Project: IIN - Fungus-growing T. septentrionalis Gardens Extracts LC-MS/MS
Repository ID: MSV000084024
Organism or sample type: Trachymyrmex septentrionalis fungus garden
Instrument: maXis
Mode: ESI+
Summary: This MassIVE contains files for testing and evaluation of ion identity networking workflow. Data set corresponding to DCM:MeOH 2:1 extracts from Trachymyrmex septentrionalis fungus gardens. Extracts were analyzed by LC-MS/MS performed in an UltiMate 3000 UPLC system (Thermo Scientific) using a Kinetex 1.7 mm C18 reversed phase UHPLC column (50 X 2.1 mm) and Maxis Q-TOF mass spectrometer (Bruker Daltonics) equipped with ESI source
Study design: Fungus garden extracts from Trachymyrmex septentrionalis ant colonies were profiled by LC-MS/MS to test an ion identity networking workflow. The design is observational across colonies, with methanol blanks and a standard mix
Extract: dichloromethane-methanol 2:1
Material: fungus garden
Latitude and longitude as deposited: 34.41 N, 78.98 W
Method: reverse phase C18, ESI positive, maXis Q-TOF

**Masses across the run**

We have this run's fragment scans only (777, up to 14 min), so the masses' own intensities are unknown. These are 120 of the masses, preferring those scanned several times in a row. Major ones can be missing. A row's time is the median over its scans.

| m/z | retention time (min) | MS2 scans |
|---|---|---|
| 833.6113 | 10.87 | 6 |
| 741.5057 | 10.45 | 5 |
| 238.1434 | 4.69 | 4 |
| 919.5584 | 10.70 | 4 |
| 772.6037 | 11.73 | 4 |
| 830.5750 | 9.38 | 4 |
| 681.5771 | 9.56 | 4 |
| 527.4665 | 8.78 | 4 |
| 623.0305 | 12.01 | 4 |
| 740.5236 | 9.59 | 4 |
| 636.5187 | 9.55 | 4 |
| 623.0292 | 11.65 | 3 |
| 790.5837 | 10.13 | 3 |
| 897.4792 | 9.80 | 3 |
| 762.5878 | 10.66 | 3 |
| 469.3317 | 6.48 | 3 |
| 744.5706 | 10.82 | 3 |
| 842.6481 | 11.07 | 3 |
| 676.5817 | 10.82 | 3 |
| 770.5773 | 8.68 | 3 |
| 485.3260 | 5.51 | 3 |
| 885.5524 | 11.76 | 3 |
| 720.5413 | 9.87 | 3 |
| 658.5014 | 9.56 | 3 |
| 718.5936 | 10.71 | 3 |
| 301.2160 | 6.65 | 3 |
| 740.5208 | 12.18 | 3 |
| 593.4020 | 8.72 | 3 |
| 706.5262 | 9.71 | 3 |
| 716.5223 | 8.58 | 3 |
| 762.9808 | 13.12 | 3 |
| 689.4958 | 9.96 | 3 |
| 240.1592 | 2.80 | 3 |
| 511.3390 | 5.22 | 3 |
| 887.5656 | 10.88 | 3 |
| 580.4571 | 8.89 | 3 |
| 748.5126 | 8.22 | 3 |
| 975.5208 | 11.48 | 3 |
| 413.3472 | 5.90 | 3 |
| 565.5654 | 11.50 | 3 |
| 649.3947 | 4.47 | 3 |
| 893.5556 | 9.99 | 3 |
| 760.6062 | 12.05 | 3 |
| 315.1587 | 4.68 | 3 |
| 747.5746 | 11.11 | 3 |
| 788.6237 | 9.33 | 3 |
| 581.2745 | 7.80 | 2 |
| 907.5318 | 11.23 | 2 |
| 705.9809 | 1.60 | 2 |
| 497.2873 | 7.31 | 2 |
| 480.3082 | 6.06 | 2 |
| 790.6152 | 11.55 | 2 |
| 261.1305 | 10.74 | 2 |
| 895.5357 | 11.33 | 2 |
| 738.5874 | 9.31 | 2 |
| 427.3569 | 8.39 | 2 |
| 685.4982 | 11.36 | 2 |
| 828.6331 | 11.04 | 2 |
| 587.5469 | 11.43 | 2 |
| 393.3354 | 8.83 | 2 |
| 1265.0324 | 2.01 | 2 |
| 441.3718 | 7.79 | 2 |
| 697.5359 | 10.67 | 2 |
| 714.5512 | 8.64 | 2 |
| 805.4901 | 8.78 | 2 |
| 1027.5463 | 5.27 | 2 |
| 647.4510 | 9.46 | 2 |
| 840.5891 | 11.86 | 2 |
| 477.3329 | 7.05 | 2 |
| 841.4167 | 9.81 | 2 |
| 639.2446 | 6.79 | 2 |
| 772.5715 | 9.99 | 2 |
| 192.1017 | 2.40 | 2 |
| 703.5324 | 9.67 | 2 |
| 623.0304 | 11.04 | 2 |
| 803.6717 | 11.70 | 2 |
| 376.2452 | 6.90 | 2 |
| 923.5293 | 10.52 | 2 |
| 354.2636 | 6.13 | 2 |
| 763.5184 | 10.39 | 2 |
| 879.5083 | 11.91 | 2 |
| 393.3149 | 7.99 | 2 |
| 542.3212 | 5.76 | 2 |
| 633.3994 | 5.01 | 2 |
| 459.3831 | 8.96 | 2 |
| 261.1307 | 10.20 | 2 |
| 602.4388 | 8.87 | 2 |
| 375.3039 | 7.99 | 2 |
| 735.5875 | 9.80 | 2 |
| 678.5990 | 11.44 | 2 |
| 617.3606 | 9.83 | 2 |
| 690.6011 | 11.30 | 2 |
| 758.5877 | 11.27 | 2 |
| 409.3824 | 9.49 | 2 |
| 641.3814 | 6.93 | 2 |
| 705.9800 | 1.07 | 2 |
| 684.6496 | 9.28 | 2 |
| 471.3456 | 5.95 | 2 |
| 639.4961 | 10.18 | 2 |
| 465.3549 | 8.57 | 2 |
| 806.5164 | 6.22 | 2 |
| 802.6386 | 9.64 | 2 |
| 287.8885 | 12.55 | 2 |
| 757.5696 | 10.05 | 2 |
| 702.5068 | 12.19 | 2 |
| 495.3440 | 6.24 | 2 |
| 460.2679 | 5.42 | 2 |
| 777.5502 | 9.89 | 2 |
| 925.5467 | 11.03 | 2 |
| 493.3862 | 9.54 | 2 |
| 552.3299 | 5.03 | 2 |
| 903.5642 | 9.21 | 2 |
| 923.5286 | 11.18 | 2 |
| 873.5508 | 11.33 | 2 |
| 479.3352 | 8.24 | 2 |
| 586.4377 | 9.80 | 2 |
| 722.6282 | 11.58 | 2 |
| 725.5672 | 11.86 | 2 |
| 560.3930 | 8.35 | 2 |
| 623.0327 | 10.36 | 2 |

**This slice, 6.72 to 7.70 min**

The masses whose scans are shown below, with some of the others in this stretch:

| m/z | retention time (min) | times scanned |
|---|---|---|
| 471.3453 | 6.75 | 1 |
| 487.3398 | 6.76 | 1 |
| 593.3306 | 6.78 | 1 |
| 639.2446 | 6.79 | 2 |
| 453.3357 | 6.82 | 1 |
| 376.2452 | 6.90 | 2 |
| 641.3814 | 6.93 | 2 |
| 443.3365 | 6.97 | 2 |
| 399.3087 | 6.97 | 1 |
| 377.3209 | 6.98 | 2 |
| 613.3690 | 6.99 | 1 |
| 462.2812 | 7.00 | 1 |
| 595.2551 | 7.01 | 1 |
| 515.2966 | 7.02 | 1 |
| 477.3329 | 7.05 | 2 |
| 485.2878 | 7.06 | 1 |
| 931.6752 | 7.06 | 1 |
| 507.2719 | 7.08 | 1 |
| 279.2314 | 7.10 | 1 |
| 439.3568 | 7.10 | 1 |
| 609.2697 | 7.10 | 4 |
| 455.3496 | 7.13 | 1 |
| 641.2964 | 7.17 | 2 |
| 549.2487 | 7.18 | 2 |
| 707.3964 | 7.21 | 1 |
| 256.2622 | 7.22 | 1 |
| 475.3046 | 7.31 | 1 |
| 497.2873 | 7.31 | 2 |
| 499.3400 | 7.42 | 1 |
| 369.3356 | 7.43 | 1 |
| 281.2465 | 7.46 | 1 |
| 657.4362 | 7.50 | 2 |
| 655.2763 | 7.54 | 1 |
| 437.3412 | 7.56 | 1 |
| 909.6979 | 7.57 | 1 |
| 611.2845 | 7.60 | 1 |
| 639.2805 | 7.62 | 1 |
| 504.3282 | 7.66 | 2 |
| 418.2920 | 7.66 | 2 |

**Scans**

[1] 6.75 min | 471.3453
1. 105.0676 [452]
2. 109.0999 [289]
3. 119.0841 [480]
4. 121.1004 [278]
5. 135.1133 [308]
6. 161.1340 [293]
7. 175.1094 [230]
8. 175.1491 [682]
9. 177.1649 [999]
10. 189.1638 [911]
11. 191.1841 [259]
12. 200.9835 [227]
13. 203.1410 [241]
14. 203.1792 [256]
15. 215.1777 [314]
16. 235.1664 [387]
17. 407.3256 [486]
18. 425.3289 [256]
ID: C30H47O4+; most likely C30H46O4 as [M+H]+. No structure assigned. Much of the strong signal is not assigned to this ion.

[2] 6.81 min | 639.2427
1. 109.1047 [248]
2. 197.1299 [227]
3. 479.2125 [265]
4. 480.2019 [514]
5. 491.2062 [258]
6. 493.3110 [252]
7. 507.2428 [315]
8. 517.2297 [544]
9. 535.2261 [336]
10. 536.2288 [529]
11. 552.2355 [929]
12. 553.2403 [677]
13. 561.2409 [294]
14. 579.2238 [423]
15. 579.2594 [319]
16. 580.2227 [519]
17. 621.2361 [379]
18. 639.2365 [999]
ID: Precursor loses H2O to 621.2361, C2H4O2 to 579.2238, C3H2O3 to 553.2403.

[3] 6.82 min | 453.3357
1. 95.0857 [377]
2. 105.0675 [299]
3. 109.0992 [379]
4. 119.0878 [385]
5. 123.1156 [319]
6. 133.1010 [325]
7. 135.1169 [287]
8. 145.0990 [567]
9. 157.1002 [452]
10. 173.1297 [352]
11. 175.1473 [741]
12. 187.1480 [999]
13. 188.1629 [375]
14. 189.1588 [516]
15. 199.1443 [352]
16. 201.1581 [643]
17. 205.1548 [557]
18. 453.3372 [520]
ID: The ion is C30H45O3+. Much of the strong signal is not assigned to this ion.

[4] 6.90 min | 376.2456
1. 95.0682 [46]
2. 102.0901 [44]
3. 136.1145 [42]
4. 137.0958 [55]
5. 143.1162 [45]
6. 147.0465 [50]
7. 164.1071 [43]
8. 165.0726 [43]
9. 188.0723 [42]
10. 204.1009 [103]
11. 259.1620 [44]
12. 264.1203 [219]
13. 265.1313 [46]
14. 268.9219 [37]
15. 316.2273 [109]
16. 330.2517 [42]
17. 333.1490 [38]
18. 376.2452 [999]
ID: Tentative composition C20H35NNaO4+. A better scan would help confirm this.

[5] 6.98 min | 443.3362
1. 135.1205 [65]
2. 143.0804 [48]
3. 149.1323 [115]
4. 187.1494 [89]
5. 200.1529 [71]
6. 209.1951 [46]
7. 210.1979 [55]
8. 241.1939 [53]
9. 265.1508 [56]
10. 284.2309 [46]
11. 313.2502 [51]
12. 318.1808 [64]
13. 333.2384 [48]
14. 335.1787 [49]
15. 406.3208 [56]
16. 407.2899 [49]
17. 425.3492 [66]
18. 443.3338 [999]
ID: Small ions: 149.1323 C11H17+.

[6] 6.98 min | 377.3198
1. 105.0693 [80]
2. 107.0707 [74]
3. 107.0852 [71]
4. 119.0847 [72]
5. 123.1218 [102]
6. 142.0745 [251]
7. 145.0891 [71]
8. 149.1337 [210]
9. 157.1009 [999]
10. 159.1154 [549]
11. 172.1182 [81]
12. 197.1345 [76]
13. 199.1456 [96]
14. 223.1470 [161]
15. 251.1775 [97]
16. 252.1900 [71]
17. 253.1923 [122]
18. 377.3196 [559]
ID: Tentative composition C28H41+.
Fragment ions: 105.0693: C8H9+; 107.0852: C8H11+; 119.0847: C9H11+; 149.1337: C11H17+; 157.1009: C12H13+; 159.1154: C12H15+; 223.1470: C17H19+; 251.1775: C19H23+; 377.3196: precursor

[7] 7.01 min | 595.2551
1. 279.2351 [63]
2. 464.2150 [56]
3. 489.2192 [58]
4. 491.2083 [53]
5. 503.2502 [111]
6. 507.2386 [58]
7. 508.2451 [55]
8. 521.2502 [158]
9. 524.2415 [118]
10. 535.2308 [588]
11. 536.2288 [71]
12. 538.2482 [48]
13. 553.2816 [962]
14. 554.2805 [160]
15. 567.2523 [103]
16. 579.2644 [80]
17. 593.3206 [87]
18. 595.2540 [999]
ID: C34H35N4O6+; most likely C34H34N4O6 as [M+H]+. No structure assigned.

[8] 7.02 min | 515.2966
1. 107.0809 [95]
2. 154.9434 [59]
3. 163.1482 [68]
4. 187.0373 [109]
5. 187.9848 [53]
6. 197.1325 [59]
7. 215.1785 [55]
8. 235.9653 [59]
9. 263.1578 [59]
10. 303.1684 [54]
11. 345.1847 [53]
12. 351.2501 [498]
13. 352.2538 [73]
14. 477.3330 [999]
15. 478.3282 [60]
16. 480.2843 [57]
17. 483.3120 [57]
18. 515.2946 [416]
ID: Small ions: 163.1482 C12H19+, 107.0809 C3H11N2O2+.

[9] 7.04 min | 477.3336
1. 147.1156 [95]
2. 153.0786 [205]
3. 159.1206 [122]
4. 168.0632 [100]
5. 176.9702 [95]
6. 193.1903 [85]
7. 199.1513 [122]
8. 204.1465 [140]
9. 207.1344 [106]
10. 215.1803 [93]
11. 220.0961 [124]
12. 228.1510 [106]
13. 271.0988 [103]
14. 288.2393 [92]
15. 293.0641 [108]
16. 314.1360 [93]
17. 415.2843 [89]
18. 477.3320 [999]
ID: The ion is C30H46NaO3+. Another ion of the same compound would help confirm this.

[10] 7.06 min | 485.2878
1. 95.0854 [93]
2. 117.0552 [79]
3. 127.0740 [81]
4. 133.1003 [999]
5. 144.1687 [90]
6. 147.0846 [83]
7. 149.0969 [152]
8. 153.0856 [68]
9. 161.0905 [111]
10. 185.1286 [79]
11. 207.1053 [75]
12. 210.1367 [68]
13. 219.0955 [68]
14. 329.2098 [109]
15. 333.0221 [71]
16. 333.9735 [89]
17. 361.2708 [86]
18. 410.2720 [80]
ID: Likely CCCc1ccc(C2OC(C(O)CO)C3OC(c4ccc(CCC)cc4)OC(CCC)C3O2)cc1 (C29H40O6, [M+H]+).
Possible structures for C29H40O6 [M+H]+ (probability): CCCc1ccc(C2OC(C(O)CO)C3OC(c4ccc(CCC)cc4)OC(CCC)C3O2)cc1 (0.83); none of these (0.17)
Fragment ions: 95.0854: C7H11+; 117.0552: C5H9O3+; 127.0740: C7H11O2+; 133.1003: C10H13+; 149.0969: C10H13O+; 329.2098: C21H29O3+; 361.2708: C23H37O3+

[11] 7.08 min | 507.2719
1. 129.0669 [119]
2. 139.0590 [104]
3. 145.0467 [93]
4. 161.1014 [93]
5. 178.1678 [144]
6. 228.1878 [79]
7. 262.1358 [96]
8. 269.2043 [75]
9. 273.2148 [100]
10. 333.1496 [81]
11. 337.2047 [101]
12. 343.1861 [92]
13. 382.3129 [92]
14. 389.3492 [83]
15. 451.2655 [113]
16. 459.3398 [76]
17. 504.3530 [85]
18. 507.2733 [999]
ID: Appears at about the same time as scan 10, and the two masses fit one molecule, C29H40O6, as [M+H]+ there and [M+Na]+ here. That would make the ion C29H40NaO6+.

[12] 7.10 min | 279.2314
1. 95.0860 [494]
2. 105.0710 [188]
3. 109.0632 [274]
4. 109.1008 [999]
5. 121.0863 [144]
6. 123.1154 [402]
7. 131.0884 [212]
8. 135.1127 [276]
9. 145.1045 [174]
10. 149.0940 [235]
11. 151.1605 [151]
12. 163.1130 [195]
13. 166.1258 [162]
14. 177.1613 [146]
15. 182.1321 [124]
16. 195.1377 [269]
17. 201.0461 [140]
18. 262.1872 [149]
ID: C18H31O2+; most likely C18H30O2 as [M+H]+. No structure assigned.
Fragment ions: 95.0860: C7H11+; 105.0710: C8H9+; 109.1008: C8H13+; 123.1154: C9H15+; 163.1130: C11H15O+; 195.1377: C12H19O2+ (loss of C6H12)

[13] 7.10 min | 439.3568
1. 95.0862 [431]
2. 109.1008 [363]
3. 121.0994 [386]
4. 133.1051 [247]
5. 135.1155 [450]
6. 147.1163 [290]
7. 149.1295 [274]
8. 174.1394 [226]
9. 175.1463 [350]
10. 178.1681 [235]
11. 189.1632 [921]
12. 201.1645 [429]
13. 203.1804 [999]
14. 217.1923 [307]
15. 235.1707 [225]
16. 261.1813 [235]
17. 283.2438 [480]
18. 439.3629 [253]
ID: The ion is C30H47O2+.
Fragment ions: 95.0862: C7H11+; 109.1008: C8H13+; 135.1155: C10H15+; 147.1163: C11H15+; 189.1632: C14H21+; 201.1645: C15H21+; 203.1804: C15H23+; 235.1707: C15H23O2+; 283.2438: C21H31+

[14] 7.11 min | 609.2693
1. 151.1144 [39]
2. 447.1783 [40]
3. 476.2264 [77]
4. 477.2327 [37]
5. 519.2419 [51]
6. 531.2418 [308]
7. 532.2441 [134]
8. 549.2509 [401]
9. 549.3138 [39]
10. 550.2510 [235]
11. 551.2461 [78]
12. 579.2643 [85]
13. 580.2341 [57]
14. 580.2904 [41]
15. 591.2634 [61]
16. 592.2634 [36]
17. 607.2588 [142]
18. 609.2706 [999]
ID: Tentative composition C35H37N4O6+.
Fragment ions: 519.2419: C32H31N4O3+ (loss of C3H6O3); 531.2418: C33H31N4O3+ (loss of C2H6O3); 549.2509: C33H33N4O4+ (loss of C2H4O2); 579.2643: C34H35N4O5+ (loss of CH2O); 591.2634: C35H35N4O5+ (loss of H2O); 609.2706: precursor

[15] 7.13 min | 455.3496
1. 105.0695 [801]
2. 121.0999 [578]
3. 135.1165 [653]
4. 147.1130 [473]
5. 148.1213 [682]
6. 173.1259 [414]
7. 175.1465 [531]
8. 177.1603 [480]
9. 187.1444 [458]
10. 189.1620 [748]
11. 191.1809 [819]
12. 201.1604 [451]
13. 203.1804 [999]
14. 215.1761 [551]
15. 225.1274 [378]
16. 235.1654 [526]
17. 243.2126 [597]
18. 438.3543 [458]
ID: C30H47O3+; most likely C30H46O3 as [M+H]+. No structure assigned. Much of the strong signal is not assigned to this ion.

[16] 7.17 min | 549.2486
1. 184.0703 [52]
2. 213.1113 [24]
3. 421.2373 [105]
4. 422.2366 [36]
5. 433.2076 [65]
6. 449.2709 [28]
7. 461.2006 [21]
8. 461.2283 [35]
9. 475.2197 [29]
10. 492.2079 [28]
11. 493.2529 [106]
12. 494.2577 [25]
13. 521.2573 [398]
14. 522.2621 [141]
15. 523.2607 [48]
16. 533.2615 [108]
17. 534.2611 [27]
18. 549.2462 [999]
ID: Tentative composition C33H33N4O4+.

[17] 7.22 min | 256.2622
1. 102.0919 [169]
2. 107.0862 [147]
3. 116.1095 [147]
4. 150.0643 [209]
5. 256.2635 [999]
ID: Tentative composition C16H34NO+.

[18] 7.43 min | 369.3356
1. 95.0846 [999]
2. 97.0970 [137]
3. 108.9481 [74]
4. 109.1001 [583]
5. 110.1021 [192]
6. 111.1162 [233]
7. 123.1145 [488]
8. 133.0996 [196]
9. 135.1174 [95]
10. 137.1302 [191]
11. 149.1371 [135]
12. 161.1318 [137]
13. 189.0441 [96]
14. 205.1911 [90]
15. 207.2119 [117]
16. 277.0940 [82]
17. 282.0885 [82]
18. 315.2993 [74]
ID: The ion is C23H45O3+.
Fragment ions: 95.0846: C7H11+; 109.1001: C8H13+; 111.1162: C8H15+; 135.1174: C10H15+; 161.1318: C12H17+; 207.2119: C15H27+

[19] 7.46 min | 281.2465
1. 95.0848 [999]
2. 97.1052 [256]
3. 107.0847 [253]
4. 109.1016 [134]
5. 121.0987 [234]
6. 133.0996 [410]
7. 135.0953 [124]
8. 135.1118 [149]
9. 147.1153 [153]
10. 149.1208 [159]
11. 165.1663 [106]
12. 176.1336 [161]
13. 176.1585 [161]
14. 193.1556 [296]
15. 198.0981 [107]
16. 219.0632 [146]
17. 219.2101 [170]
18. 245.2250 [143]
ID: Tentatively the lipid FA 18:2 (C18H32O2, [M+H]+). Much of the strong signal is not assigned to this ion.

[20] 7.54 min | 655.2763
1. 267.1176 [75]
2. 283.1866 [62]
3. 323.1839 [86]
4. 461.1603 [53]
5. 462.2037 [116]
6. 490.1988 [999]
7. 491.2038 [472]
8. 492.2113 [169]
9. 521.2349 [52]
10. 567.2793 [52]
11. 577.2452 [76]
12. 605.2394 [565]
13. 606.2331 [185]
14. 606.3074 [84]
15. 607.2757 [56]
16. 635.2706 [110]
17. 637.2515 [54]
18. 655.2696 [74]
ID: Tentative composition C36H39N4O8+.
Fragment ions: 492.2113: C27H30N3O6+; 577.2452: C34H33N4O5+ (loss of C2H6O3); 605.2394: C35H33N4O6+; 655.2696: precursor

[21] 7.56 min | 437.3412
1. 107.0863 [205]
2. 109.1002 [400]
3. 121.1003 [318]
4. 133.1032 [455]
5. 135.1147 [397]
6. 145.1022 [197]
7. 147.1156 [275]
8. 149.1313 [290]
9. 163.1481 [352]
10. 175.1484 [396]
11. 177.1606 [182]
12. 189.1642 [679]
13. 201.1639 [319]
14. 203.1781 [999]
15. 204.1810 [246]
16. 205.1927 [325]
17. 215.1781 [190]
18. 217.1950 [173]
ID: The ion is C30H45O2+.
Fragment ions: 107.0863: C8H11+; 109.1002: C8H13+; 121.1003: C9H13+; 145.1022: C11H13+; 147.1156: C11H15+; 149.1313: C11H17+; 163.1481: C12H19+; 175.1484: C13H19+; 189.1642: C14H21+; 201.1639: C15H21+; 203.1781: C15H23+; 215.1781: C16H23+; 217.1950: C16H25+

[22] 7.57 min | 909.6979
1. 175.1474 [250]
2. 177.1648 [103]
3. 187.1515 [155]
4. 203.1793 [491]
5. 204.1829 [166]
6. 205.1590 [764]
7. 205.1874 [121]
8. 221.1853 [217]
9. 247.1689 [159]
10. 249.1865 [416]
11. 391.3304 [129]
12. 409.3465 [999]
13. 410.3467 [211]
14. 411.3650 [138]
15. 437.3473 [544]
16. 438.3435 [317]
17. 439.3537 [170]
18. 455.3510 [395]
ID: The ion is C60H93O6+.
Fragment ions: 175.1474: C13H19+; 177.1648: C13H21+; 203.1793: C15H23+; 205.1590: C14H21O+; 247.1689: C16H23O2+; 249.1865: C16H25O2+; 409.3465: C29H45O+; 411.3650: C29H47O+; 455.3510: C30H47O3+

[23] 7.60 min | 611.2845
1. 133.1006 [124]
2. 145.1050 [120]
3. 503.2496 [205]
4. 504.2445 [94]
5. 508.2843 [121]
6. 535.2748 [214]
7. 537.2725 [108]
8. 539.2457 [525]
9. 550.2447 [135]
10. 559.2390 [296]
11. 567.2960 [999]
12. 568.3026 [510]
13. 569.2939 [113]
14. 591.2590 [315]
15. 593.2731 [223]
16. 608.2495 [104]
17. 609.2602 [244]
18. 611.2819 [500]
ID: Tentative composition C35H39N4O6+.
Fragment ions: 133.1006: C10H13+; 503.2496: C30H35N2O5+; 567.2960: C34H39N4O4+ (loss of CO2); 593.2731: C35H37N4O5+ (loss of H2O); 611.2819: precursor

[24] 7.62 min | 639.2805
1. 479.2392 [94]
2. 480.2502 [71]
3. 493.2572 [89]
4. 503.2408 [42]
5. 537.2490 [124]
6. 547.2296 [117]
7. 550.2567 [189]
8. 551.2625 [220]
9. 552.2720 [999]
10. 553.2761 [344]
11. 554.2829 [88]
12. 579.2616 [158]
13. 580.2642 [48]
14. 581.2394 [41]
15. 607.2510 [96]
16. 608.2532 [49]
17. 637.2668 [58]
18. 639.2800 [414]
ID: Tentative composition C36H39N4O7+. This spectrum alone may not be enough to confirm it.
Fragment ions: 479.2392: C29H35O6+; 537.2490: C32H33N4O4+; 551.2625: C33H35N4O4+ (loss of C3H4O3); 579.2616: C34H35N4O5+ (loss of C2H4O2); 581.2394: C33H33N4O6+ (loss of C3H6O); 607.2510: C35H35N4O6+ (loss of CH4O); 639.2800: precursor

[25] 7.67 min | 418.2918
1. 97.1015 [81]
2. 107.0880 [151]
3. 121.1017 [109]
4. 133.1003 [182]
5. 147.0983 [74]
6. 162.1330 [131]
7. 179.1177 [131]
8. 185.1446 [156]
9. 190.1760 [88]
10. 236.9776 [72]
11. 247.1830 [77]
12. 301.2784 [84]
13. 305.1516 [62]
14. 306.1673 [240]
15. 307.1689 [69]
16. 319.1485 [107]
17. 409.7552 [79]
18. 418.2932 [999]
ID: Small ions: 121.1017 C9H13+, 97.1015 C7H13+.

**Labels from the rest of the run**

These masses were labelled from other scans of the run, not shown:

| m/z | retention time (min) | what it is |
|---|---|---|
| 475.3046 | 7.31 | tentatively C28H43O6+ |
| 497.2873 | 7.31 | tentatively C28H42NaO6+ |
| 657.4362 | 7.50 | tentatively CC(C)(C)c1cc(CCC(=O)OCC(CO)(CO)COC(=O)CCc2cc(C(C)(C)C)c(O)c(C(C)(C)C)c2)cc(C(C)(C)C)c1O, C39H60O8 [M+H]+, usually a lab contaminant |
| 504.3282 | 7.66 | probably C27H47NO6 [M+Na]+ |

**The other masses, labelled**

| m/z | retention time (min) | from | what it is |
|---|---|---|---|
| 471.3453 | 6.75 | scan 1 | probably C30H46O4 [M+H]+ (the spectrum may be mixed) |
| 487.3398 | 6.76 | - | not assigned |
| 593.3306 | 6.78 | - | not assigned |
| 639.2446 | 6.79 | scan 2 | not assigned |
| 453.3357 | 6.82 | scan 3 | probably C30H45O3+ (the spectrum may be mixed) |
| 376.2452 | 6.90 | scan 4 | tentatively C20H35NNaO4+ |
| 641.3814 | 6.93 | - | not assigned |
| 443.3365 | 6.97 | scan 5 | not assigned |
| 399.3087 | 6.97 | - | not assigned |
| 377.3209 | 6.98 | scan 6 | tentatively C28H41+ |
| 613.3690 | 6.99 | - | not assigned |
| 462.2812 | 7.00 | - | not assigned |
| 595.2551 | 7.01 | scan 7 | probably C34H34N4O6 [M+H]+ |
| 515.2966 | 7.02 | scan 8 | not assigned |
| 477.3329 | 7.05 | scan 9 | probably C30H46NaO3+ |
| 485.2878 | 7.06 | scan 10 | likely CCCc1ccc(C2OC(C(O)CO)C3OC(c4ccc(CCC)cc4)OC(CCC)C3O2)cc1, C29H40O6 [M+H]+ |
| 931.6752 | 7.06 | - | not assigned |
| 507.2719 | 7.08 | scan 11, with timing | probably [M+Na]+ of the molecule that gives 485.2878 (C29H40O6) |
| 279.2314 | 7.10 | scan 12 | probably C18H30O2 [M+H]+ |
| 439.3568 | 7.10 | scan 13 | C30H47O2+ |
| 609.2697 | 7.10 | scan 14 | tentatively C35H37N4O6+ |
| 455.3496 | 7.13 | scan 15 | probably C30H46O3 [M+H]+ (the spectrum may be mixed) |
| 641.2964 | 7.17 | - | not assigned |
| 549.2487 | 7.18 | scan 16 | tentatively C33H33N4O4+ |
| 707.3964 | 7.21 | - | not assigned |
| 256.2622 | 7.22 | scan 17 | tentatively C16H34NO+ |
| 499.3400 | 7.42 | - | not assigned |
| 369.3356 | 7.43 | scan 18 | C23H45O3+ |
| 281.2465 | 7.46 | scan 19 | tentatively FA 18:2, C18H32O2 [M+H]+ (the spectrum may be mixed) |
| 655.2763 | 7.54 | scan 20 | tentatively C36H39N4O8+ |
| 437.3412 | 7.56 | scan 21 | C30H45O2+ |
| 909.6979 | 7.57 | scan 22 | C60H93O6+ |
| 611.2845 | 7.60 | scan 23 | tentatively C35H39N4O6+ |
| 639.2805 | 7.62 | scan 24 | tentatively C36H39N4O7+ |
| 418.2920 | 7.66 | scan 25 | not assigned |

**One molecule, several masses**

- At 7.06 min, 2 masses probably come from one molecule, likely CCCc1ccc(C2OC(C(O)CO)C3OC(c4ccc(CCC)cc4)OC(CCC)C3O2)cc1 (C29H40O6): 485.2878 [M+H]+ and 507.2719 [M+Na]+.